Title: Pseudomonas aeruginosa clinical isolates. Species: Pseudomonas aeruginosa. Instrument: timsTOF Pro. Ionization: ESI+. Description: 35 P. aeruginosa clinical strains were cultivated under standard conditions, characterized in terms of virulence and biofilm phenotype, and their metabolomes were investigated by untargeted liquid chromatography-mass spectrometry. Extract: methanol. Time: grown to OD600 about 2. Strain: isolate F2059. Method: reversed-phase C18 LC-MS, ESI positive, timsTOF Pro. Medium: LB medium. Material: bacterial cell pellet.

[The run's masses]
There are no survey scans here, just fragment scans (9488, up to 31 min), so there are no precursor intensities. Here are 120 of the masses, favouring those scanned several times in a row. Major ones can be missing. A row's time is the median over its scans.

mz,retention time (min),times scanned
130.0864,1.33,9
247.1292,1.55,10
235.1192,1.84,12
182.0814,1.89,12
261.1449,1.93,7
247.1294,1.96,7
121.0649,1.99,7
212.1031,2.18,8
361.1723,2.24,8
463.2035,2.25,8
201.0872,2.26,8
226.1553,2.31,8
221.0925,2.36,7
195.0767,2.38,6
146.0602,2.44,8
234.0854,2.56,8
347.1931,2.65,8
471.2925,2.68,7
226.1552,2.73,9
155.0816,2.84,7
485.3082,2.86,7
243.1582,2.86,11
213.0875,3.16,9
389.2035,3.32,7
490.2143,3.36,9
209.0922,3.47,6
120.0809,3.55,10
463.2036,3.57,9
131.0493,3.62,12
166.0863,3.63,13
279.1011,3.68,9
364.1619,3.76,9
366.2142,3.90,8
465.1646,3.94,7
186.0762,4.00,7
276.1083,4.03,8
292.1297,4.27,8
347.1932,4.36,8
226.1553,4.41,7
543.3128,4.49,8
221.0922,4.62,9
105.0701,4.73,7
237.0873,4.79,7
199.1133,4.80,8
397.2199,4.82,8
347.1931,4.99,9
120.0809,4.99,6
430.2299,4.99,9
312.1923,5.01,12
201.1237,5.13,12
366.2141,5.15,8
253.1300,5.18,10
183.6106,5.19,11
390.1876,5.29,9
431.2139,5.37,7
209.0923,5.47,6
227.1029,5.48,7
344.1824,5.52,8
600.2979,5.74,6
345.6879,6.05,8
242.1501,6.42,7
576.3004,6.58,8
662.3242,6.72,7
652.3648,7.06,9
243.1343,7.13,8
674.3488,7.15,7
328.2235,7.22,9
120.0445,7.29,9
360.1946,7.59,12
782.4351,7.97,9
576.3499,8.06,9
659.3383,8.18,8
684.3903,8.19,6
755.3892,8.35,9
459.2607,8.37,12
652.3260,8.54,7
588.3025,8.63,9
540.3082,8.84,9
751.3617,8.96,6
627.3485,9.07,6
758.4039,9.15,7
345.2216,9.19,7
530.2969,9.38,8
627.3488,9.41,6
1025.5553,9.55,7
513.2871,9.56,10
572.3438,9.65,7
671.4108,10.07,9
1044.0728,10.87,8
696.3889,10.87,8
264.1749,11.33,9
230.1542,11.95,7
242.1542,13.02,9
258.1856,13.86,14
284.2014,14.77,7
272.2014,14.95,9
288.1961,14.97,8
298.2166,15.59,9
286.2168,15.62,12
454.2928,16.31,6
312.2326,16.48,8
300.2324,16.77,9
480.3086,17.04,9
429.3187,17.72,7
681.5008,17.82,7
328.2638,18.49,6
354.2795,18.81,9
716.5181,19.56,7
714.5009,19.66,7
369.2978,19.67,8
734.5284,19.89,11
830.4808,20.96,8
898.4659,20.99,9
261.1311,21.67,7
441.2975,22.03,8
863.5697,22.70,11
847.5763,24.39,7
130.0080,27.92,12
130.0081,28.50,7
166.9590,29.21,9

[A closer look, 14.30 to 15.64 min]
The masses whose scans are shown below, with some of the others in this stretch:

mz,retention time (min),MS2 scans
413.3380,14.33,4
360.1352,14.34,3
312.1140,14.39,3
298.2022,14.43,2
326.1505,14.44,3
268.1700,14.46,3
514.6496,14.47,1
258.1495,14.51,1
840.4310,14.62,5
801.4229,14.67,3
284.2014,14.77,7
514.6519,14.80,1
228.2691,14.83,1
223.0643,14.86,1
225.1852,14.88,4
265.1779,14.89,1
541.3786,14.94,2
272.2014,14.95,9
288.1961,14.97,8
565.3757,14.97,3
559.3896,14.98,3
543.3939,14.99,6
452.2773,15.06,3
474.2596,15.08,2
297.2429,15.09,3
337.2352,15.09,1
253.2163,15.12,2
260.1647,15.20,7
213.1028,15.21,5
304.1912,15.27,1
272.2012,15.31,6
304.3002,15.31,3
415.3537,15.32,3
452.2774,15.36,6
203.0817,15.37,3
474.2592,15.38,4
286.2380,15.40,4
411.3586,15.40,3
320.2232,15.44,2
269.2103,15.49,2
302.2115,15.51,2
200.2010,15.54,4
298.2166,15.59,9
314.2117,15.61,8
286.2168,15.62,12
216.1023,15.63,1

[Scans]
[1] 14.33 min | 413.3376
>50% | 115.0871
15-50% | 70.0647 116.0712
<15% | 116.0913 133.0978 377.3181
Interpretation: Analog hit: FA 16:1 amide of ornithine | [M+H]+ | delta +44.0262 | +C2H4O. Formula C23H44N2O4, [M+H]+.
Peaks:
70.0647: C4H8N+
115.0871: C5H11N2O+
116.0712: C5H10NO2+
133.0978: C5H13N2O2+
377.3181: C23H41N2O2+

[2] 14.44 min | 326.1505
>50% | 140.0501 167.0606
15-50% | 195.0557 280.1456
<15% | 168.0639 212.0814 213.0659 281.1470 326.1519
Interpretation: Likely formula C18H19N3O3 ([M+H]+, ion C18H20N3O3+). (p = 0.98).
Candidates for C18H19N3O3 [M+H]+, with the chance of each:
CC(C)CC(NC(=O)c1cc2c(cn1)[nH]c1ccccc12)C(=O)O: 0.05
CCC(C)C(NC(=O)c1cc2c(cn1)[nH]c1ccccc12)C(=O)O: 0.05
not listed: 0.90
Peaks:
140.0501: C10H6N+
167.0606: C11H7N2+
195.0557: C12H7N2O+
212.0814: C12H10N3O+
213.0659: C12H9N2O2+
280.1456: C17H18N3O+
326.1519: C18H20N3O3+ precursor

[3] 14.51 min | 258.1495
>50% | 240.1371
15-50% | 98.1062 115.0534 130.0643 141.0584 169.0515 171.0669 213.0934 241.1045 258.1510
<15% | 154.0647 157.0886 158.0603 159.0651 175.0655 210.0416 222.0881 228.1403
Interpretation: Ion formula probably C16H20NO2+.

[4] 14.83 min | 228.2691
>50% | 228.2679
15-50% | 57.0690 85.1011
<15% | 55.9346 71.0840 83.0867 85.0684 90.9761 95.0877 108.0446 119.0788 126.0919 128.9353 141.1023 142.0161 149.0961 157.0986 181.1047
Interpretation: Ion formula probably C15H34N+.

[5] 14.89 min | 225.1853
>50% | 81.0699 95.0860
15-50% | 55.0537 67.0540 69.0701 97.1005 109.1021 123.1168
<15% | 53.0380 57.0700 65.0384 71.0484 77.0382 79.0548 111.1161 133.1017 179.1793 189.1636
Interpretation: Ion formula C14H25O2+; adduct and structure open. (p = 1.00).
Peaks:
53.0380: C4H5+
55.0537: C4H7+
57.0700: C4H9+
65.0384: C5H5+
67.0540: C5H7+
69.0701: C5H9+
71.0484: C4H7O+
77.0382: C6H5+
79.0548: C6H7+
81.0699: C6H9+
95.0860: C7H11+
97.1005: C7H13+
109.1021: C8H13+
111.1161: C8H15+
123.1168: C9H15+
179.1793: C13H23+
189.1636: C14H21+

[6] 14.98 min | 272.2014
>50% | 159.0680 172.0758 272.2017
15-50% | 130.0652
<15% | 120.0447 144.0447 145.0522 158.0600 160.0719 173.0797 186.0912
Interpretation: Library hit: 2-Nonylquinolin-4(1h)-One; C18H25NO; [M+H]+; CCCCCCCCCc1cc(=O)c2ccccc2[nH]1.
Peaks:
120.0447: C7H6NO+
130.0652: C9H8N+
158.0600: C10H8NO+ (piece *Cc1cc(=O)c2ccccc2[nH]1)
159.0680: C10H9NO+•
172.0758: C11H10NO+ (piece *CCc1cc(=O)c2ccccc2[nH]1)
186.0912: C12H12NO+ (piece *CCCc1cc(=O)c2ccccc2[nH]1)
272.2017: C18H26NO+ precursor

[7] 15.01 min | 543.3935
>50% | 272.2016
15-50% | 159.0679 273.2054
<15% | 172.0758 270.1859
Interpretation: Comes out with scan 6, and together they fit one molecule, C18H25NO, as [M+H]+ there and [2M+H]+ here. So this ion is probably C36H51N2O2+.
Peaks:
159.0679: C10H9NO+•
172.0758: C11H10NO+
270.1859: C18H24NO+
272.2016: C18H26NO+

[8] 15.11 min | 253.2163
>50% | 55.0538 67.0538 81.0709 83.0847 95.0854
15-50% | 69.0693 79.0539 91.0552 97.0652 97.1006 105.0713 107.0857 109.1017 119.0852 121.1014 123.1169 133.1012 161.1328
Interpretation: Ion formula C16H29O2+; adduct and structure open. (p = 1.00).
Peaks:
55.0538: C4H7+
67.0538: C5H7+
69.0693: C5H9+
79.0539: C6H7+
81.0709: C6H9+
83.0847: C6H11+
91.0552: C7H7+
95.0854: C7H11+
97.0652: C6H9O+
97.1006: C7H13+
107.0857: C8H11+
109.1017: C8H13+
119.0852: C9H11+
121.1014: C9H13+
123.1169: C9H15+
133.1012: C10H13+

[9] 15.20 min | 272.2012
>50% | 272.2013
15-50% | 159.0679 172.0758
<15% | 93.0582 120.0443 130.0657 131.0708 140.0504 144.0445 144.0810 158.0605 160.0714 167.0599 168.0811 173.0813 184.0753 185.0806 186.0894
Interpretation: Likely 2-Nonylquinolin-4(1h)-One, CCCCCCCCCc1cc(=O)c2ccccc2[nH]1 (C18H25NO, [M+H]+). (p = 0.74).
Candidates for C18H25NO [M+H]+, with the chance of each:
2-Nonylquinolin-4(1h)-One, CCCCCCCCCc1cc(=O)c2ccccc2[nH]1: 0.74
not listed: 0.26
Peaks:
120.0443: C7H6NO+
130.0657: C9H8N+
140.0504: C10H6N+
144.0445: C9H6NO+ (piece *c1cc(=O)c2ccccc2[nH]1)
144.0810: C10H10N+
158.0605: C10H8NO+ (piece *Cc1cc(=O)c2ccccc2[nH]1)
159.0679: C10H9NO+•
172.0758: C11H10NO+ (piece *CCc1cc(=O)c2ccccc2[nH]1)
272.2013: C18H26NO+ precursor

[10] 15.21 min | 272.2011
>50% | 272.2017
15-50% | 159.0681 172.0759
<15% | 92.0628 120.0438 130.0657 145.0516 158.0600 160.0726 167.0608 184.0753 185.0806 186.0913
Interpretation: Likely 2-Nonylquinolin-4(1h)-One, CCCCCCCCCc1cc(=O)c2ccccc2[nH]1 (C18H25NO, [M+H]+). (p = 0.73).
Candidates for C18H25NO [M+H]+, with the chance of each:
2-Nonylquinolin-4(1h)-One, CCCCCCCCCc1cc(=O)c2ccccc2[nH]1: 0.73
not listed: 0.27
Peaks:
120.0438: C7H6NO+
130.0657: C9H8N+
158.0600: C10H8NO+ (piece *Cc1cc(=O)c2ccccc2[nH]1)
159.0681: C10H9NO+•
172.0759: C11H10NO+ (piece *CCc1cc(=O)c2ccccc2[nH]1)
186.0913: C12H12NO+ (piece *CCCc1cc(=O)c2ccccc2[nH]1)
272.2017: C18H26NO+ precursor

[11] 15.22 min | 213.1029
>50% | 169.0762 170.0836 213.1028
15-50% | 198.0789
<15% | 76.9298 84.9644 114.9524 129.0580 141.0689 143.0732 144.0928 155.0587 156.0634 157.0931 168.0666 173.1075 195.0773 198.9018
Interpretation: Likely Harmine, COc1ccc2c(c1)[nH]c1c(C)nccc12 (C13H12N2O, [M+H]+). (p = 0.83). Class: Harmala alkaloids.
Candidates for C13H12N2O [M+H]+, with the chance of each:
Harmine, COc1ccc2c(c1)[nH]c1c(C)nccc12: 0.83
not listed: 0.17
Peaks:
129.0580: C9H7N+•
143.0732: C10H9N+•
144.0928: C11H12+•
169.0762: C11H9N2+
170.0836: C11H10N2+•
198.0789: C12H10N2O+•
213.1028: C13H13N2O+ precursor

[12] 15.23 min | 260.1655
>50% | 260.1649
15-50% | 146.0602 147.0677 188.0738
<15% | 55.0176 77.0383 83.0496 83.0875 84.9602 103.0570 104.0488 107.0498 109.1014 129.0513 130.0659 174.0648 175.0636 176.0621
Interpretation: Likely formula C16H21NO2 ([M+H]+, ion C16H22NO2+). (p = 0.76).
Candidates for C16H21NO2 [M+H]+, with the chance of each:
2-heptyl-3-hydroxy-4(1H)-Quinolone, CCCCCCCc1nc2ccccc2c(O)c1O: 0.38
not listed: 0.62
Peaks:
55.0176: C3H3O+
77.0383: C6H5+
83.0496: C5H7O+
104.0488: C7H6N+
107.0498: C7H7O+
109.1014: C8H13+
130.0659: C9H8N+
146.0602: C9H8NO+
147.0677: C9H9NO+•
175.0636: C10H9NO2+•
260.1649: C16H22NO2+ precursor

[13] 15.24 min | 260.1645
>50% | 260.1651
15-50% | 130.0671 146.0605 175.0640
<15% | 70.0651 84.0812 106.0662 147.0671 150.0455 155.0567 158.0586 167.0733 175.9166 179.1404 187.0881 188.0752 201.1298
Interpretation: [M+H]+ of C16H21NO2; a weak lead is 2-heptyl-3-hydroxy-4(1H)-Quinolone, CCCCCCCc1nc2ccccc2c(O)c1O or something close to it.

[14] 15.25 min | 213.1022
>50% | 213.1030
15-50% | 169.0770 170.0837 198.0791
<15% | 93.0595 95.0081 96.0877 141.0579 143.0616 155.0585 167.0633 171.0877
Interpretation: Likely Harmine, COc1ccc2c(c1)[nH]c1c(C)nccc12 (C13H12N2O, [M+H]+). (p = 0.85). Class: Harmala alkaloids.
Candidates for C13H12N2O [M+H]+, with the chance of each:
Harmine, COc1ccc2c(c1)[nH]c1c(C)nccc12: 0.85
not listed: 0.15
Peaks:
169.0770: C11H9N2+
170.0837: C11H10N2+•
198.0791: C12H10N2O+•
213.1030: C13H13N2O+ precursor

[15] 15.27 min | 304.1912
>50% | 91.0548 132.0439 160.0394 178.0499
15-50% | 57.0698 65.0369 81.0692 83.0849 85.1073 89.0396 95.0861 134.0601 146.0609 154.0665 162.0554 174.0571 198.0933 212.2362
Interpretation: Ion formula probably C18H26NO3+. (p = 0.83).
Peaks:
57.0698: C4H9+
81.0692: C6H9+
83.0849: C6H11+
89.0396: C7H5+
91.0548: C7H7+
95.0861: C7H11+
160.0394: C9H6NO2+
162.0554: C9H8NO2+
178.0499: C9H8NO3+

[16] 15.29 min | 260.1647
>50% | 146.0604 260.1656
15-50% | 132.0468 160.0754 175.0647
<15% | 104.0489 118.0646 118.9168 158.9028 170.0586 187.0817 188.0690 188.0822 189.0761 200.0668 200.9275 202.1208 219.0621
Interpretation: Likely formula C16H21NO2 ([M+H]+, ion C16H22NO2+).

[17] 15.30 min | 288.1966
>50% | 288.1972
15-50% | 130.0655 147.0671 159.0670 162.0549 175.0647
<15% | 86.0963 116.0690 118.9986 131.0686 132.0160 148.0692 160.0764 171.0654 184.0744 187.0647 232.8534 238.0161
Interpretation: Small ions: 130.0655 C9H8N+, 86.0963 C5H12N+. Commonly read as 130.0655 (indole methylene), though other structures fit.

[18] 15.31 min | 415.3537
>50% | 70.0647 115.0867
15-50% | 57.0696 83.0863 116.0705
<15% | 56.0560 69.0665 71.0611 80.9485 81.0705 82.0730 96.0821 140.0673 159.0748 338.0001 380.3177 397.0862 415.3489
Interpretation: Ion formula probably C23H47N2O4+. (p = 0.65).
Peaks:
57.0696: C4H9+
70.0647: C4H8N+
71.0611: C3H7N2+
81.0705: C6H9+
83.0863: C6H11+
115.0867: C5H11N2O+
116.0705: C5H10NO2+
380.3177: C23H42NO3+
415.3489: C23H47N2O4+ precursor

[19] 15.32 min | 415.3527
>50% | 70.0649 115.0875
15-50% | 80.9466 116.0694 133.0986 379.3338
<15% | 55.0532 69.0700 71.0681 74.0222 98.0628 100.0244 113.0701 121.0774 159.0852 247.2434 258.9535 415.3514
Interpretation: Likely formula C23H46N2O4 ([M+H]+, ion C23H47N2O4+). (p = 0.78).
Peaks:
69.0700: C5H9+
70.0649: C4H8N+
113.0701: C5H9N2O+
115.0875: C5H11N2O+
379.3338: C23H43N2O2+
415.3514: C23H47N2O4+ precursor

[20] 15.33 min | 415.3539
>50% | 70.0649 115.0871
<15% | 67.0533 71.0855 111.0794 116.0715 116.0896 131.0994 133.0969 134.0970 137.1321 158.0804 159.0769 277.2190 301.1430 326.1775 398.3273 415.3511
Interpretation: Likely formula C23H46N2O4 ([M+H]+, ion C23H47N2O4+). (p = 0.81).
Peaks:
70.0649: C4H8N+
71.0855: C5H11+
115.0871: C5H11N2O+
116.0715: C5H10NO2+
133.0969: C5H13N2O2+
134.0970: C9H12N+
137.1321: C10H17+
158.0804: C7H12NO3+
159.0769: C6H11N2O3+
398.3273: C23H44NO4+
415.3511: C23H47N2O4+ precursor

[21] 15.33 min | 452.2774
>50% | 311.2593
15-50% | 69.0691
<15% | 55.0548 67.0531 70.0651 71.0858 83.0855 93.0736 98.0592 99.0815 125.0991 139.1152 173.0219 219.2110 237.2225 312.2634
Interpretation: LPE 16:1, C21H42NO7P, [M+H]+; lysophosphatidylethanolamine by its class-specific fragments. The chain is known only by its carbons and double bonds.
Peaks:
55.0548: C4H7+
69.0691: C5H9+
70.0651: C4H8N+
71.0858: C5H11+
83.0855: C6H11+
98.0592: C5H8NO+
99.0815: C6H11O+
173.0219: C3H10O6P+
219.2110: C16H27+
237.2225: C16H29O+
311.2593: C19H35O3+

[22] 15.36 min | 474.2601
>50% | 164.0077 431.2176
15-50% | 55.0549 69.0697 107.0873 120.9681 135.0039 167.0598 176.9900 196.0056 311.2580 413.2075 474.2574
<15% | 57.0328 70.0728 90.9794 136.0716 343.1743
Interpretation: Appears at about the same time as scan 21, and the two masses fit one molecule, C21H42NO7P, as [M+H]+ there and [M+Na]+ here. So this ion is probably C21H42NNaO7P+.
Peaks:
55.0549: C4H7+
57.0328: C3H5O+
69.0697: C5H9+
120.9681: C2H2O4P+
164.0077: C2H8NNaO4P+
311.2580: C19H35O3+
413.2075: C19H35NaO6P+
431.2176: C19H37NaO7P+
474.2574: C21H42NNaO7P+ precursor

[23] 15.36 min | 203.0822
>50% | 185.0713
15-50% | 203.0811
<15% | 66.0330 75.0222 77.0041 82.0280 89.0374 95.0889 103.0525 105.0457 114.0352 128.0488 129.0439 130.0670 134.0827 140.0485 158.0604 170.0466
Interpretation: Likely Vasicinone, O=c1c2ccccc2nc2n1CCC2O (C11H10N2O2, [M+H]+). A better scan would help confirm this. (p = 0.78).
Candidates for C11H10N2O2 [M+H]+, with the chance of each:
Vasicinone, O=c1c2ccccc2nc2n1CCC2O: 0.78
not listed: 0.22
Peaks:
66.0330: C4H4N+
82.0280: C4H4NO+
105.0457: C6H5N2+
128.0488: C9H6N+
129.0439: C8H5N2+
158.0604: C10H8NO+
185.0713: C11H9N2O+
203.0811: C11H11N2O2+ precursor

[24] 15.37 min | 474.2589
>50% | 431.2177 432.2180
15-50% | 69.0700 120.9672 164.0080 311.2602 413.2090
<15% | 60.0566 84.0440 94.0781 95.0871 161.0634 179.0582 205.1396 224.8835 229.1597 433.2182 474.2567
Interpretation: Appears at about the same time as scan 21, and the two masses fit one molecule, C21H42NO7P, as [M+H]+ there and [M+Na]+ here. Likely the lipid LPE 16:1 (C21H42NO7P, [M+Na]+). (p = 0.75).
Peaks:
69.0700: C5H9+
84.0440: C4H6NO+
164.0080: C2H8NNaO4P+
179.0582: C9H9NO3+•
229.1597: C16H21O+
431.2177: C19H37NaO7P+
474.2567: C21H42NNaO7P+ precursor

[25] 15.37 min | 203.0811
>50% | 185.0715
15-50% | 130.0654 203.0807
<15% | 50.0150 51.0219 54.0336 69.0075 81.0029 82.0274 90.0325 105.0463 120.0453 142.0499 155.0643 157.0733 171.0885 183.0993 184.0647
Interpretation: Likely Vasicinone, O=c1c2ccccc2nc2n1CCC2O (C11H10N2O2, [M+H]+). (p = 0.71). Class: Diazanaphthalenes.
Candidates for C11H10N2O2 [M+H]+, with the chance of each:
Vasicinone, O=c1c2ccccc2nc2n1CCC2O: 0.71
not listed: 0.29
Peaks:
54.0336: C3H4N+
69.0075: C2HN2O+
120.0453: C7H6NO+
130.0654: C9H8N+
185.0715: C11H9N2O+
203.0807: C11H11N2O2+ precursor

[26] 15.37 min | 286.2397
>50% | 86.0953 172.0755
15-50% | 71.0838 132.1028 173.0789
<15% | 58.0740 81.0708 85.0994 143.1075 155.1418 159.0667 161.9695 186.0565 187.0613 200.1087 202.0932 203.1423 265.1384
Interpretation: Small ions: 143.1075 C8H15O2+, 132.1028 C6H14NO2+.

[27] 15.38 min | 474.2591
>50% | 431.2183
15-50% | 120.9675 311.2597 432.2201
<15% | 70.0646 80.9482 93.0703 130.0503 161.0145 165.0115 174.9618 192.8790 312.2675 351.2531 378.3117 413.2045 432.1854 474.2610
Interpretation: Elutes with scan 21, and the two masses fit one molecule, C21H42NO7P, as [M+H]+ there and [M+Na]+ here. Tentatively the lipid LPE 16:1 (C21H42NO7P, [M+Na]+). A better scan would help confirm this. (p = 0.69).
Peaks:
70.0646: C4H8N+
93.0703: C7H9+
130.0503: C5H8NO3+
311.2597: C19H35O3+
431.2183: C19H37NaO7P+
474.2610: C21H42NNaO7P+ precursor

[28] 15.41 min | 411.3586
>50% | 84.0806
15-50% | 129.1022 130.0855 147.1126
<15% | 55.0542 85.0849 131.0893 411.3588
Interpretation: Likely formula C24H46N2O3 ([M+H]+, ion C24H47N2O3+). (p = 0.97).
Peaks:
55.0542: C4H7+
84.0806: C5H10N+
129.1022: C6H13N2O+
130.0855: C6H12NO2+
147.1126: C6H15N2O2+
411.3588: C24H47N2O3+ precursor

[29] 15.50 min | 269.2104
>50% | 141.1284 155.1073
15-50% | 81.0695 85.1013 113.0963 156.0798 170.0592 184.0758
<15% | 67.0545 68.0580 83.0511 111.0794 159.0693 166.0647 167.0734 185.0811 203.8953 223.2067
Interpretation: Small ions: 155.1073 C9H15O2+, 113.0963 C7H13O+, 85.1013 C6H13+, 81.0695 C6H9+, 67.0545 C5H7+.

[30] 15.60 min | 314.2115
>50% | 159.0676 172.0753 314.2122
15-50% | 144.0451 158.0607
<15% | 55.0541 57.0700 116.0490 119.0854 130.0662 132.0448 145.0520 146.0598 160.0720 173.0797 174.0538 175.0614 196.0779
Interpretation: Likely formula C20H27NO2 ([M+H]+, ion C20H28NO2+). (p = 0.90).
Candidates for C20H27NO2 [M+H]+, with the chance of each:
CCCCCCCCCC=Cc1cc(=O)c2ccccc2n1O (in silico): 0.13
not listed: 0.87
Peaks:
55.0541: C4H7+
57.0700: C4H9+
116.0490: C8H6N+
119.0854: C9H11+
130.0662: C9H8N+
132.0448: C8H6NO+
144.0451: C9H6NO+
146.0598: C9H8NO+
158.0607: C10H8NO+
159.0676: C10H9NO+•
172.0753: C11H10NO+
314.2122: C20H28NO2+ precursor

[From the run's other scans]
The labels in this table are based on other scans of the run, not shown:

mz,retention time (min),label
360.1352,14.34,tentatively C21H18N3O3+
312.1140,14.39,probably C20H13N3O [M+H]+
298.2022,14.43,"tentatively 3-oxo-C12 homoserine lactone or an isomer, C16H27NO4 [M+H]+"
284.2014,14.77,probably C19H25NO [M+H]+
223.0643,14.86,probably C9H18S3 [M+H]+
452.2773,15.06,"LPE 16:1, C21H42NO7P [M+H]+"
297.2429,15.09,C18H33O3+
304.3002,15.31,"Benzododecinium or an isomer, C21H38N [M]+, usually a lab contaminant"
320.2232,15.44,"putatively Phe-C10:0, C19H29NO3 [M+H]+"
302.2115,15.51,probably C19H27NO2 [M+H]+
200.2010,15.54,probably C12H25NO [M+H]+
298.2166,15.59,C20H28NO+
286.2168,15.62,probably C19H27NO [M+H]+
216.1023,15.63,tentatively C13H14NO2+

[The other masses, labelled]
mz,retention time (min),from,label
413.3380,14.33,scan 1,probably C23H44N2O4 [M+H]+
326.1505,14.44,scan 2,probably C18H19N3O3 [M+H]+
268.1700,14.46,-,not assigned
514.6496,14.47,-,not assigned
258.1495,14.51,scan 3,tentatively C16H20NO2+
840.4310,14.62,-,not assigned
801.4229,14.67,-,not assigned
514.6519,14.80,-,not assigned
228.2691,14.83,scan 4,tentatively C15H34N+
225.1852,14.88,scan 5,C14H25O2+
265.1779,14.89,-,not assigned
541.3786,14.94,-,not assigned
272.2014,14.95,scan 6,"putatively 2-Nonylquinolin-4(1h)-One, C18H25NO [M+H]+"
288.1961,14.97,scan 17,not assigned
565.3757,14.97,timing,probably [2M+Na]+ of the molecule that gives 272.2014 (putatively 2-Nonylquinolin-4(1h)-One)
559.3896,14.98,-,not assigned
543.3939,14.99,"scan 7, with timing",probably [2M+H]+ of the molecule that gives 272.2014 (putatively 2-Nonylquinolin-4(1h)-One)
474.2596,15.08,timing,probably [M+Na]+ of the molecule that gives 452.2773 (LPE 16:1)
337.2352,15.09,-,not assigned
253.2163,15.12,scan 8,C16H29O2+
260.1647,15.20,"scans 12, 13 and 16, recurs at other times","tentatively 2-heptyl-3-hydroxy-4(1H)-Quinolone or an isomer, C16H21NO2 [M+H]+ (perhaps background, or a peak's tail)"
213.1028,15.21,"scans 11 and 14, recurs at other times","likely Harmine, C13H12N2O [M+H]+ (perhaps background, or a peak's tail)"
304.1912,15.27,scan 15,tentatively C18H26NO3+
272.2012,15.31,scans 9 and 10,"likely 2-Nonylquinolin-4(1h)-One, C18H25NO [M+H]+"
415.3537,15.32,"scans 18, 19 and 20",probably C23H46N2O4 [M+H]+
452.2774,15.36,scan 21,"LPE 16:1, C21H42NO7P [M+H]+"
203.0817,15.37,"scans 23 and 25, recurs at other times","likely Vasicinone, C11H10N2O2 [M+H]+ (perhaps background, or a peak's tail)"
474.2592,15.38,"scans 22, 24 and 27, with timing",probably [M+Na]+ of the molecule that gives 452.2774 (LPE 16:1)
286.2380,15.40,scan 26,not assigned
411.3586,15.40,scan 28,probably C24H46N2O3 [M+H]+
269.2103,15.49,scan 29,not assigned
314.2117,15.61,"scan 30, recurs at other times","probably C20H27NO2 [M+H]+ (perhaps background, or a peak's tail)"

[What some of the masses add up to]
- At 14.95 min, 3 masses probably come from one molecule, putatively 2-Nonylquinolin-4(1h)-One (C18H25NO): 272.2014 [M+H]+, 543.3939 [2M+H]+ and 565.3757 [2M+Na]+.
- At 15.06 min, 2 masses probably come from one molecule, LPE 16:1 (C21H42NO7P): 452.2773 [M+H]+ and 474.2596 [M+Na]+.
- At 15.36 min, 2 masses probably come from one molecule, LPE 16:1 (C21H42NO7P): 452.2774 [M+H]+ and 474.2592 [M+Na]+.